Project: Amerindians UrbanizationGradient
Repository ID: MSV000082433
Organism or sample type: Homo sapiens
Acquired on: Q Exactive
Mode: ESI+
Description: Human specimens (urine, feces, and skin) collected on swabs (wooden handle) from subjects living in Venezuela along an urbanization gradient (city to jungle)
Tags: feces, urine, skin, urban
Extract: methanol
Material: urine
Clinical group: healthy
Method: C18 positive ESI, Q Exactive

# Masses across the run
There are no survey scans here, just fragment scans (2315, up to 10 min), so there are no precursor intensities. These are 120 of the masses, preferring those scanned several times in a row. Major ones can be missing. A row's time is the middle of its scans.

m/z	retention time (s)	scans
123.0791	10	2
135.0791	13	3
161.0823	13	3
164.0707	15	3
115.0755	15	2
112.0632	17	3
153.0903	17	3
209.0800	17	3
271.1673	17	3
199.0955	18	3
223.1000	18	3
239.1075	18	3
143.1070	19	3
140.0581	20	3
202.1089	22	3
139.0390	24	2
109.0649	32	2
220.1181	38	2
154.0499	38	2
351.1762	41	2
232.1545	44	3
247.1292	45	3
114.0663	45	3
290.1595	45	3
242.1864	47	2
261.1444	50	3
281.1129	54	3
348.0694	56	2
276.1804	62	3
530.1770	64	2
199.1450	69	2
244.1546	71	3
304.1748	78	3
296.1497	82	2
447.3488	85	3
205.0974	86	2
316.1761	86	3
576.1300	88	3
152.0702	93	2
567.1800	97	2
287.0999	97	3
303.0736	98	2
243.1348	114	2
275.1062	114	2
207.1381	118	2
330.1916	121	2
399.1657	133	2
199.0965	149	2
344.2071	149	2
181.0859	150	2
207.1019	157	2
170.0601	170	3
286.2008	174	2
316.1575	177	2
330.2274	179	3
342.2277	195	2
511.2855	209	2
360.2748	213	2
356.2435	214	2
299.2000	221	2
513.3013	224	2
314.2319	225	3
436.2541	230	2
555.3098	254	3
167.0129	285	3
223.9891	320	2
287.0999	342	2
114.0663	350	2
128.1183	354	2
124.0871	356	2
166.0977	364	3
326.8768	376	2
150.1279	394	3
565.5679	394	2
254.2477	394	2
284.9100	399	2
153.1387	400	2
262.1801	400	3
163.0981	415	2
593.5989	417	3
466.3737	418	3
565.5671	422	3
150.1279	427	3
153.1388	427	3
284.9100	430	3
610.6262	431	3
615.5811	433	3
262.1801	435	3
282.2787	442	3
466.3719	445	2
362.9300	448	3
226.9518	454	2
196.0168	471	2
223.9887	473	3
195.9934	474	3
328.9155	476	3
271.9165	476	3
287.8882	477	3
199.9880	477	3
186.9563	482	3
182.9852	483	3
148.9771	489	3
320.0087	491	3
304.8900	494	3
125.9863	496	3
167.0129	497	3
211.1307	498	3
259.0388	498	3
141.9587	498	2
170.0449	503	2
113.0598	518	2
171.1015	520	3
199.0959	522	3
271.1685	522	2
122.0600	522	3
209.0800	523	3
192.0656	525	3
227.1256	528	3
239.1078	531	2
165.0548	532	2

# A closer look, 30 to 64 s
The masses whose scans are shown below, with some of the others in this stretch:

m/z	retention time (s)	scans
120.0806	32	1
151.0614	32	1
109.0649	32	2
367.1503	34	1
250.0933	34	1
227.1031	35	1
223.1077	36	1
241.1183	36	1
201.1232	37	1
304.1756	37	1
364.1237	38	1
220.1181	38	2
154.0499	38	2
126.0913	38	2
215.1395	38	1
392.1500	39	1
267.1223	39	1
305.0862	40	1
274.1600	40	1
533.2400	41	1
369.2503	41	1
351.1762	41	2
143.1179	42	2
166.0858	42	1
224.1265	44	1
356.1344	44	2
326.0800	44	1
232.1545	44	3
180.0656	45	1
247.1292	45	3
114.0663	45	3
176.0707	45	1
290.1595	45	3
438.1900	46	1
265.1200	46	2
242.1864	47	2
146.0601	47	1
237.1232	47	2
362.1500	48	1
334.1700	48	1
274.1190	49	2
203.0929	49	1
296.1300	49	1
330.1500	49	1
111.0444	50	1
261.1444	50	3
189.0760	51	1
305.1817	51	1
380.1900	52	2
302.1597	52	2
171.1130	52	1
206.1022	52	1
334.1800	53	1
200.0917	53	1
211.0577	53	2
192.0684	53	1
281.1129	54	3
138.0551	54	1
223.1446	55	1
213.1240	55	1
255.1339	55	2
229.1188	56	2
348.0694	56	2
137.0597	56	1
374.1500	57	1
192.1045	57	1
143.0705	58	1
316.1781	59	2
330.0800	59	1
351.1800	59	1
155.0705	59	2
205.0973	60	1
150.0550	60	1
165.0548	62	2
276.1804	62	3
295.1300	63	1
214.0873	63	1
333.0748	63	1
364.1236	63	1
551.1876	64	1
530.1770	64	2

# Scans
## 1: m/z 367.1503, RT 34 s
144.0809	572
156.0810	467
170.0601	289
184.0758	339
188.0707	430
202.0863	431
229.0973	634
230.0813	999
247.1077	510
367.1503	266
Formula C17H22N2O7 ([M+H]+), rings plus double bonds: 8. No structure assigned.

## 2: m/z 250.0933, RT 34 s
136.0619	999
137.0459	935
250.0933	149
Assigned ions: 137.0459 C5H5N4O+, 136.0619 C5H6N5+. C10H12N5O3+; most likely C10H11N5O3 as [M+H]+. No structure assigned. Estimated probability 0.87.
Ranked candidates for C10H11N5O3 [M+H]+: Nc1ncnc2c1ncn2C1OC(CO)C2OC21 (0.11); Nc1ncnc2c1ncn2C1C=C(O)C(CO)O1 (in silico) (0.07); Nc1ncnc2c1ncn2C1OC(CO)=CC1O (0.06); 2-(6-aminopurin-9-yl)-5-methylideneoxolane-3,4-diol, C=C1OC(n2cnc3c(N)ncnc32)C(O)C1O (0.03); other (0.73)

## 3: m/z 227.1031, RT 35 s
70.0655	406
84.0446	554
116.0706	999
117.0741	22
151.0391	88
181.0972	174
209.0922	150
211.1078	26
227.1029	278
Assigned ions: 209.0922 C10H13N2O3+, 181.0972 C9H13N2O2+, 116.0706 C5H10NO2+, 84.0446 C4H6NO+, 70.0655 C4H8N+. [M+H]+, C10H14N2O4, O=C1CCC(C(=O)N2CCCC2C(=O)O)N1, PyroGlu-Pro [level 2]

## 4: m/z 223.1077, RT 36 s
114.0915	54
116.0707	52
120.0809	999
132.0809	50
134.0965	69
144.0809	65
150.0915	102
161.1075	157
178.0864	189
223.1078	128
Assigned ions: 178.0864 C10H12NO2+, 161.1075 C10H13N2+, 150.0915 C9H12NO+, 120.0809 C8H10N+. The ion is C11H15N2O3+. Estimated probability 1.00.

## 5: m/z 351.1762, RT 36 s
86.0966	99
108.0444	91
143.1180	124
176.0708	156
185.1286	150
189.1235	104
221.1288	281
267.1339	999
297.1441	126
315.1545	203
C14H27N2O8+; most likely C14H26N2O8 as [M+H]+. No structure assigned. Estimated probability 0.95. Likely class: Carboxylic acids and derivatives.

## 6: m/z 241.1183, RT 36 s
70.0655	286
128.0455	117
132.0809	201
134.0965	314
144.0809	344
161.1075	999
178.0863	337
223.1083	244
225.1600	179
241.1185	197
The ion is C11H17N2O4+. Estimated probability 0.91.

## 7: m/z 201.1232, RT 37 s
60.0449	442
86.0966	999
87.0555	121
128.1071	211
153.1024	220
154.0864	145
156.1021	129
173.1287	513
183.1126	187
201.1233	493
Fragment formulas: 173.1287 C8H17N2O2+, 86.0966 C5H12N+. The ion is C9H17N2O3+. Estimated probability 1.00. Likely class: Carboxylic acids and derivatives.

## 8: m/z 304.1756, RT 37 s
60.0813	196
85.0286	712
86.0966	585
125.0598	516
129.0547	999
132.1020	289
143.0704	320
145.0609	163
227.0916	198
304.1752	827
Assigned ions: 129.0547 C6H9O3+, 125.0598 C7H9O2+, 86.0966 C5H12N+, 85.0286 C4H5O2+. Lipid: CAR 7:1;O2 (C14H25NO6, [M+H]+).

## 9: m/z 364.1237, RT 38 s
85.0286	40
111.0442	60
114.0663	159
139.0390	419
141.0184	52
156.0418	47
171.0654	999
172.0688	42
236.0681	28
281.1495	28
C14H22NO10+; most likely C14H18O10 as [M+NH4]+. No structure assigned. Estimated probability 0.97. Likely class: Organooxygen compounds.

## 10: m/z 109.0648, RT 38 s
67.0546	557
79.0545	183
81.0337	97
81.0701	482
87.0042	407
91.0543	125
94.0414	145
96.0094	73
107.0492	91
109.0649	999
The ion is C7H9O+. Estimated probability 1.00.

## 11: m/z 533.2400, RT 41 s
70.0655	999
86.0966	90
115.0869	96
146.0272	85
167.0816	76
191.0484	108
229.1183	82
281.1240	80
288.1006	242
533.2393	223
C21H37N6O8S+; most likely C21H36N6O8S as [M+H]+. No structure assigned. Estimated probability 0.98. Likely class: Polypeptides.

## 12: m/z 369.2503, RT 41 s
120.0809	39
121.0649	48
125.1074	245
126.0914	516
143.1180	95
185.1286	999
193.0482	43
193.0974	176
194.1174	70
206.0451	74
Assigned ions: 194.1174 C11H16NO2+, 193.0974 C10H13N2O2+, 185.1286 C9H17N2O2+, 143.1180 C7H15N2O+, 126.0914 C7H12NO+, 125.1074 C7H13N2+. The ion is C18H33N4O4+. Estimated probability 0.95.

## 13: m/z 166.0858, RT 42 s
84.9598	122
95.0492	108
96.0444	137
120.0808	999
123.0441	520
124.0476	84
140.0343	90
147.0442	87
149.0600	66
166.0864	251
C9H12NO2+; most likely C9H11NO2 as [M+H]+. No structure assigned. Estimated probability 0.90.
Ranked candidates for C9H11NO2 [M+H]+: Phenylalanine, NC(Cc1ccccc1)C(=O)O (0.10); other (0.90)

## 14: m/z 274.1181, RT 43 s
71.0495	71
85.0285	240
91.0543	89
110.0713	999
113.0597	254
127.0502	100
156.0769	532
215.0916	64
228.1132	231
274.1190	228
Level 3: C14H15N3O3 | [M+H]+ | O=C(Cc1ccccc1)NC(Cc1cnc[nH]1)C(=O)O or isomer

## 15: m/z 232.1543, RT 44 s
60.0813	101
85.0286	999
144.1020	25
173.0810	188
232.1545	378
Assigned product ions: 173.0810 C8H13O4+, 85.0286 C4H5O2+, 60.0813 C3H10N+. C11H22NO4, seen as [M]+: CAR 4:0. Class: acylcarnitine.

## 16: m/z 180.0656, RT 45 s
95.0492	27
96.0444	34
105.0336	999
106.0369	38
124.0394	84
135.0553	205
Fragments: 124.0394 C6H6NO2+, 105.0336 C7H5O+. The ion is C9H10NO3+. Estimated probability 1.00. Likely class: Benzene and substituted derivatives.

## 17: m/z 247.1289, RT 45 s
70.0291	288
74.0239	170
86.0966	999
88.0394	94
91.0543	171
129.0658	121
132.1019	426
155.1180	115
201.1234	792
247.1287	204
Peaks explained: 201.1234 C9H17N2O3+, 132.1019 C6H14NO2+, 86.0966 C5H12N+. C10H19N2O5+; most likely C10H18N2O5 as [M+H]+. No structure assigned. Estimated probability 0.97.
Ranked candidates for C10H18N2O5 [M+H]+: beta-Aspartylleucine, CC(C)CC(NC(=O)CC(N)C(=O)O)C(=O)O (0.43); Asp-Ile, CCC(C)C(NC(=O)C(N)CC(=O)O)C(=O)O (0.03); other (0.54)

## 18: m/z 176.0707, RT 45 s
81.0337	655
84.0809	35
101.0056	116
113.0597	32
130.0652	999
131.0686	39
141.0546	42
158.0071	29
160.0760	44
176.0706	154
The ion is C10H10NO2+. Estimated probability 1.00. Likely class: Indoles and derivatives.

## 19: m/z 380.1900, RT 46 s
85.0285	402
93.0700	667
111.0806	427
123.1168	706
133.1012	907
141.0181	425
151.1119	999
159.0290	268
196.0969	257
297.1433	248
The ion is C16H30NO9+. Estimated probability 0.98.

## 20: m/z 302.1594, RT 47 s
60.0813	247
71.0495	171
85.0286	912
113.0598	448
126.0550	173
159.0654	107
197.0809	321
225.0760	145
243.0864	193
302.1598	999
Fragment formulas: 113.0598 C6H9O2+, 85.0286 C4H5O2+. acylcarnitine; CAR 7:2;O2; C14H23NO6; [M+H]+.

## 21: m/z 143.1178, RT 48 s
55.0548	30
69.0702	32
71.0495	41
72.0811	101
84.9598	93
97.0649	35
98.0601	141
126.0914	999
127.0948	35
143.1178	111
Peaks explained: 126.0914 C7H12NO+, 98.0601 C5H8NO+, 72.0811 C4H10N+, 71.0495 C4H7O+. The ion is C7H15N2O+. Estimated probability 1.00.

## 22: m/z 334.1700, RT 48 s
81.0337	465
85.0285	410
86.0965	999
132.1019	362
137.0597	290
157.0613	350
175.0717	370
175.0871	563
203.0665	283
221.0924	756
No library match. No confident formula. Fragments with one fitting formula: 132.1019 C6H14NO2+, 86.0965 C5H12N+, 85.0285 C4H5O2+, 81.0337 C5H5O+.

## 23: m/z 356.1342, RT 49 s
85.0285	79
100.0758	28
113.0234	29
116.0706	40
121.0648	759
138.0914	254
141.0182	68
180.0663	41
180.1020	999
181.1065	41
C16H22NO8+; most likely C16H21NO8 as [M+H]+. No structure assigned. Estimated probability 1.00. Likely class: Organooxygen compounds.
Ranked candidates for C16H21NO8 [M+H]+: CC(=O)NCCc1ccc(OC2OC(C(=O)O)C(O)C(O)C2O)cc1 (in silico) (0.21); other (0.79)

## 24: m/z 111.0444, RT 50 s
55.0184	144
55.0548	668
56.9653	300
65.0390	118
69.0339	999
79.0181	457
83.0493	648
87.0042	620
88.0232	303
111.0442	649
The ion is C6H7O2+. May be an in-source fragment. Estimated probability 1.00.

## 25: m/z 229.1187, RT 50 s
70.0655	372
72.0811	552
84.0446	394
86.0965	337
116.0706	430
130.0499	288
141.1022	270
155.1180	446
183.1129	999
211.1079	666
Fragments: 211.1079 C10H15N2O3+, 183.1129 C9H15N2O2+, 155.1180 C8H15N2O+, 116.0706 C5H10NO2+, 84.0446 C4H6NO+, 72.0811 C4H10N+. The ion is C10H17N2O4+. Estimated probability 1.00. Likely class: Carboxylic acids and derivatives.
Ranked candidates for C10H16N2O4 [M+H]+: Pyroglutamylvaline, CC(C)C(NC(=O)C1CCC(=O)N1)C(=O)O (0.29); 3-(3,6-dioxo-5-propan-2-ylpiperazin-2-yl)propanoic acid, CC(C)C1NC(=O)C(CCC(=O)O)NC1=O (0.07); other (0.64)

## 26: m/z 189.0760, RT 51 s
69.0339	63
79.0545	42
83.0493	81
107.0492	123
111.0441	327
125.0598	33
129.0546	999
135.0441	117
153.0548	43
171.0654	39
Assigned ions: 135.0441 C8H7O2+, 129.0546 C6H9O3+, 111.0441 C6H7O2+, 107.0492 C7H7O+, 83.0493 C5H7O+, 69.0339 C4H5O+. The ion is C8H13O5+. Estimated probability 1.00.

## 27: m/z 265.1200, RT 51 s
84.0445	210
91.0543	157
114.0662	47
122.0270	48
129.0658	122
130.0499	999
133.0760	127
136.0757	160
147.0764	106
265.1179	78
Fragments: 130.0499 C5H8NO3+, 84.0445 C4H6NO+. Best structure, with high confidence: Phenylacetylglutamine, NC(=O)CCC(NC(=O)Cc1ccccc1)C(=O)O (C13H16N2O4, [M+H]+). Estimated probability 0.94. Likely class: Carboxylic acids and derivatives.
Ranked candidates for C13H16N2O4 [M+H]+: Phenylacetylglutamine, NC(=O)CCC(NC(=O)Cc1ccccc1)C(=O)O (0.94); other (0.06)

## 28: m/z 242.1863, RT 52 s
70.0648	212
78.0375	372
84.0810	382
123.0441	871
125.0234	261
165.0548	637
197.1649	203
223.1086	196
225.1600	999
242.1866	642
Fragment formulas: 225.1600 C12H21N2O2+, 123.0441 C7H7O2+, 84.0810 C5H10N+. Best ion formula, uncertain: C12H24N3O2+. Estimated probability 0.82.

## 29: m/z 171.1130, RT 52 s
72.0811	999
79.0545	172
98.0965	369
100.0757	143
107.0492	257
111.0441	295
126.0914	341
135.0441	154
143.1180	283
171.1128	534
The ion is C8H15N2O2+. Estimated probability 1.00. Likely class: Carboxylic acids and derivatives.

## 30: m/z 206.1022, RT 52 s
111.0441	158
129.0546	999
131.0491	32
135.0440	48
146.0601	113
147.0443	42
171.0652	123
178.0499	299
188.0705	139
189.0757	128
Assigned ions: 189.0757 C8H13O5+, 171.0652 C8H11O4+, 135.0440 C8H7O2+, 129.0546 C6H9O3+, 111.0441 C6H7O2+. C8H16NO5+; most likely C8H12O5 as [M+NH4]+. No structure assigned. Estimated probability 0.98.
Ranked candidates for C8H12O5 [M+NH4]+: 2-[(2S,5R)-5-(carboxymethyl)oxolan-2-yl]acetic acid, O=C(O)CC1CCC(CC(=O)O)O1 (0.28); other (0.72)

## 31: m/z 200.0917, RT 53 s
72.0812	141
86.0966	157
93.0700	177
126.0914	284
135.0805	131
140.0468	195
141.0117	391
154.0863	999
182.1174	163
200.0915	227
Peaks explained: 154.0863 C8H12NO2+, 126.0914 C7H12NO+, 93.0700 C7H9+, 86.0966 C5H12N+. The ion is C9H14NO4+. Estimated probability 0.99.

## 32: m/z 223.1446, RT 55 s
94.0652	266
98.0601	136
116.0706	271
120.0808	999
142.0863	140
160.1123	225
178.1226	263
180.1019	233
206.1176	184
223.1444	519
Peaks explained: 120.0808 C8H10N+, 116.0706 C5H10NO2+, 94.0652 C6H8N+. The ion is C12H19N2O2+. Estimated probability 0.91.

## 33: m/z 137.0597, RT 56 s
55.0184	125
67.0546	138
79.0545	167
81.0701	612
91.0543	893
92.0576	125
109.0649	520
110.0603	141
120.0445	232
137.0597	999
The ion is C8H9O2+. Estimated probability 1.00.

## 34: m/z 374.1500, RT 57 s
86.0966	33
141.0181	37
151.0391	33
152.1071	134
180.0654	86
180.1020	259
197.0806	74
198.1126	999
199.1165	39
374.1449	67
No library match. Formula candidates: C22H20N3O3+ 0.77. Top candidate: [M+H]+ of C22H19N3O3. Fragments with one fitting formula: 152.1071 C9H14NO+.

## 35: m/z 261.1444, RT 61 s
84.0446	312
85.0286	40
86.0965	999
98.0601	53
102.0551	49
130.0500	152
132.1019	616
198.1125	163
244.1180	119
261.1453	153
Peaks explained: 198.1125 C10H16NO3+, 132.1019 C6H14NO2+, 86.0965 C5H12N+, 84.0446 C4H6NO+. Level 2: gamma-Glutamylleucine | C11H20N2O5 | [M+H]+ | CC(C)CC(N=C(O)CCC(N)C(=O)O)C(=O)O Isomers are not excluded.

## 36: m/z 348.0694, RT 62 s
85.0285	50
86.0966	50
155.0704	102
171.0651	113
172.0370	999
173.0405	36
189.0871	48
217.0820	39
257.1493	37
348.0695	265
C14H15NNaO8+; most likely C14H15NO8 as [M+Na]+. No structure assigned. Estimated probability 0.87. Likely class: Organooxygen compounds.

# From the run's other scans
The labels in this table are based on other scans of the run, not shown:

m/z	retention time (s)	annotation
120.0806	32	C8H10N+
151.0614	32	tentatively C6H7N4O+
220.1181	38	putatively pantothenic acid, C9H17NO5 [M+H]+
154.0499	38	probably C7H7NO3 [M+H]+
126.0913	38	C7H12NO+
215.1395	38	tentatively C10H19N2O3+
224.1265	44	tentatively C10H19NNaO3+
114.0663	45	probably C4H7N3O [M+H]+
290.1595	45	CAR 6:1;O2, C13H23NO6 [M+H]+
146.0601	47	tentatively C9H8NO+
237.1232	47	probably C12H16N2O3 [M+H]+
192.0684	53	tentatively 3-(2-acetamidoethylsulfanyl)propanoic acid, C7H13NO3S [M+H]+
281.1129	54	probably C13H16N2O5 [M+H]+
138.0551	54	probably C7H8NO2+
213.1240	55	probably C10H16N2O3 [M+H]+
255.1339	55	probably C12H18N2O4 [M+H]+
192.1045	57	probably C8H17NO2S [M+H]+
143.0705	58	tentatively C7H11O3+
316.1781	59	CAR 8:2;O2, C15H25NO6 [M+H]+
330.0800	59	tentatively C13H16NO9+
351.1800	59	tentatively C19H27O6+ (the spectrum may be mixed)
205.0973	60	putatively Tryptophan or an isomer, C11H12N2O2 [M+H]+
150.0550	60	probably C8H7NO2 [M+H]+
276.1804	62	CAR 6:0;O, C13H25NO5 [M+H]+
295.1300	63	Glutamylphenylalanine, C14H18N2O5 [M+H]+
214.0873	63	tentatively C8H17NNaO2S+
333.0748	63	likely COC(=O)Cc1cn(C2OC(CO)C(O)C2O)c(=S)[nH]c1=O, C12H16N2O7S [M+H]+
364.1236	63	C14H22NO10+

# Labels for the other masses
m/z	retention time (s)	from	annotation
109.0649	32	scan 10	C7H9O+
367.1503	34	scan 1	probably C17H22N2O7 [M+H]+
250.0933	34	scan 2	probably C10H11N5O3 [M+H]+
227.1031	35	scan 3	putatively PyroGlu-Pro, C10H14N2O4 [M+H]+
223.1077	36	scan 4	C11H15N2O3+
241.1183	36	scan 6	C11H17N2O4+
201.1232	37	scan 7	C9H17N2O3+
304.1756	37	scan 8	CAR 7:1;O2, C14H25NO6 [M+H]+
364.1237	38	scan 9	probably C14H18O10 [M+NH4]+
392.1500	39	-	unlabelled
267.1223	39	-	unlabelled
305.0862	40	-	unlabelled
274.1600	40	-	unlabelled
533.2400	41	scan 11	probably C21H36N6O8S [M+H]+
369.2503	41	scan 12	C18H33N4O4+
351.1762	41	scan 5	probably C14H26N2O8 [M+H]+
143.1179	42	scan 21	C7H15N2O+
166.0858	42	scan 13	probably C9H11NO2 [M+H]+
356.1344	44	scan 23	probably C16H21NO8 [M+H]+
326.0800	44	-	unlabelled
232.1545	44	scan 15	putatively CAR 4:0, C11H22NO4 [M]+
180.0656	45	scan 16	C9H10NO3+
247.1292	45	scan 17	probably C10H18N2O5 [M+H]+
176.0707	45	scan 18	C10H10NO2+
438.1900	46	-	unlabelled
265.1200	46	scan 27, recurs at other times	Phenylacetylglutamine, C13H16N2O4 [M+H]+ (perhaps background, or a peak's tail)
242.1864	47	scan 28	tentatively C12H24N3O2+
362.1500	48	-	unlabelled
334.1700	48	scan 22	unlabelled
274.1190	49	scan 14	tentatively O=C(Cc1ccccc1)NC(Cc1cnc[nH]1)C(=O)O or an isomer, C14H15N3O3 [M+H]+
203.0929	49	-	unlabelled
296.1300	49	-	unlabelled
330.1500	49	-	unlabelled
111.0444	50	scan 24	C6H7O2+
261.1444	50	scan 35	putatively gamma-Glutamylleucine or an isomer, C11H20N2O5 [M+H]+
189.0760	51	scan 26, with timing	probably [M+H]+ of the molecule that gives 206.1022 (C8H12O5)
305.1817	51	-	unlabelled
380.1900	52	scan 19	C16H30NO9+
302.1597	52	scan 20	CAR 7:2;O2, C14H23NO6 [M+H]+
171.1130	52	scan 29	C8H15N2O2+
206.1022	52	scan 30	probably C8H12O5 [M+NH4]+
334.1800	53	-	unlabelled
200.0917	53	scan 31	C9H14NO4+
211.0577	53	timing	probably [M+Na]+ of the molecule that gives 206.1022 (C8H12O5)
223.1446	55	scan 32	C12H19N2O2+
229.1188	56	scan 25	C10H17N2O4+
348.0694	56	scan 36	probably C14H15NO8 [M+Na]+
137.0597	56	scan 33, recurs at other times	C8H9O2+ (perhaps background, or a peak's tail)
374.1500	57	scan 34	unlabelled
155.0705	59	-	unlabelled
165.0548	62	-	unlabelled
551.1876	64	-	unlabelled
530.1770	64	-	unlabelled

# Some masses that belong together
- At 52 s, 3 masses probably come from one molecule, C8H12O5: 206.1022 [M+NH4]+, 189.0760 [M+H]+ and 211.0577 [M+Na]+.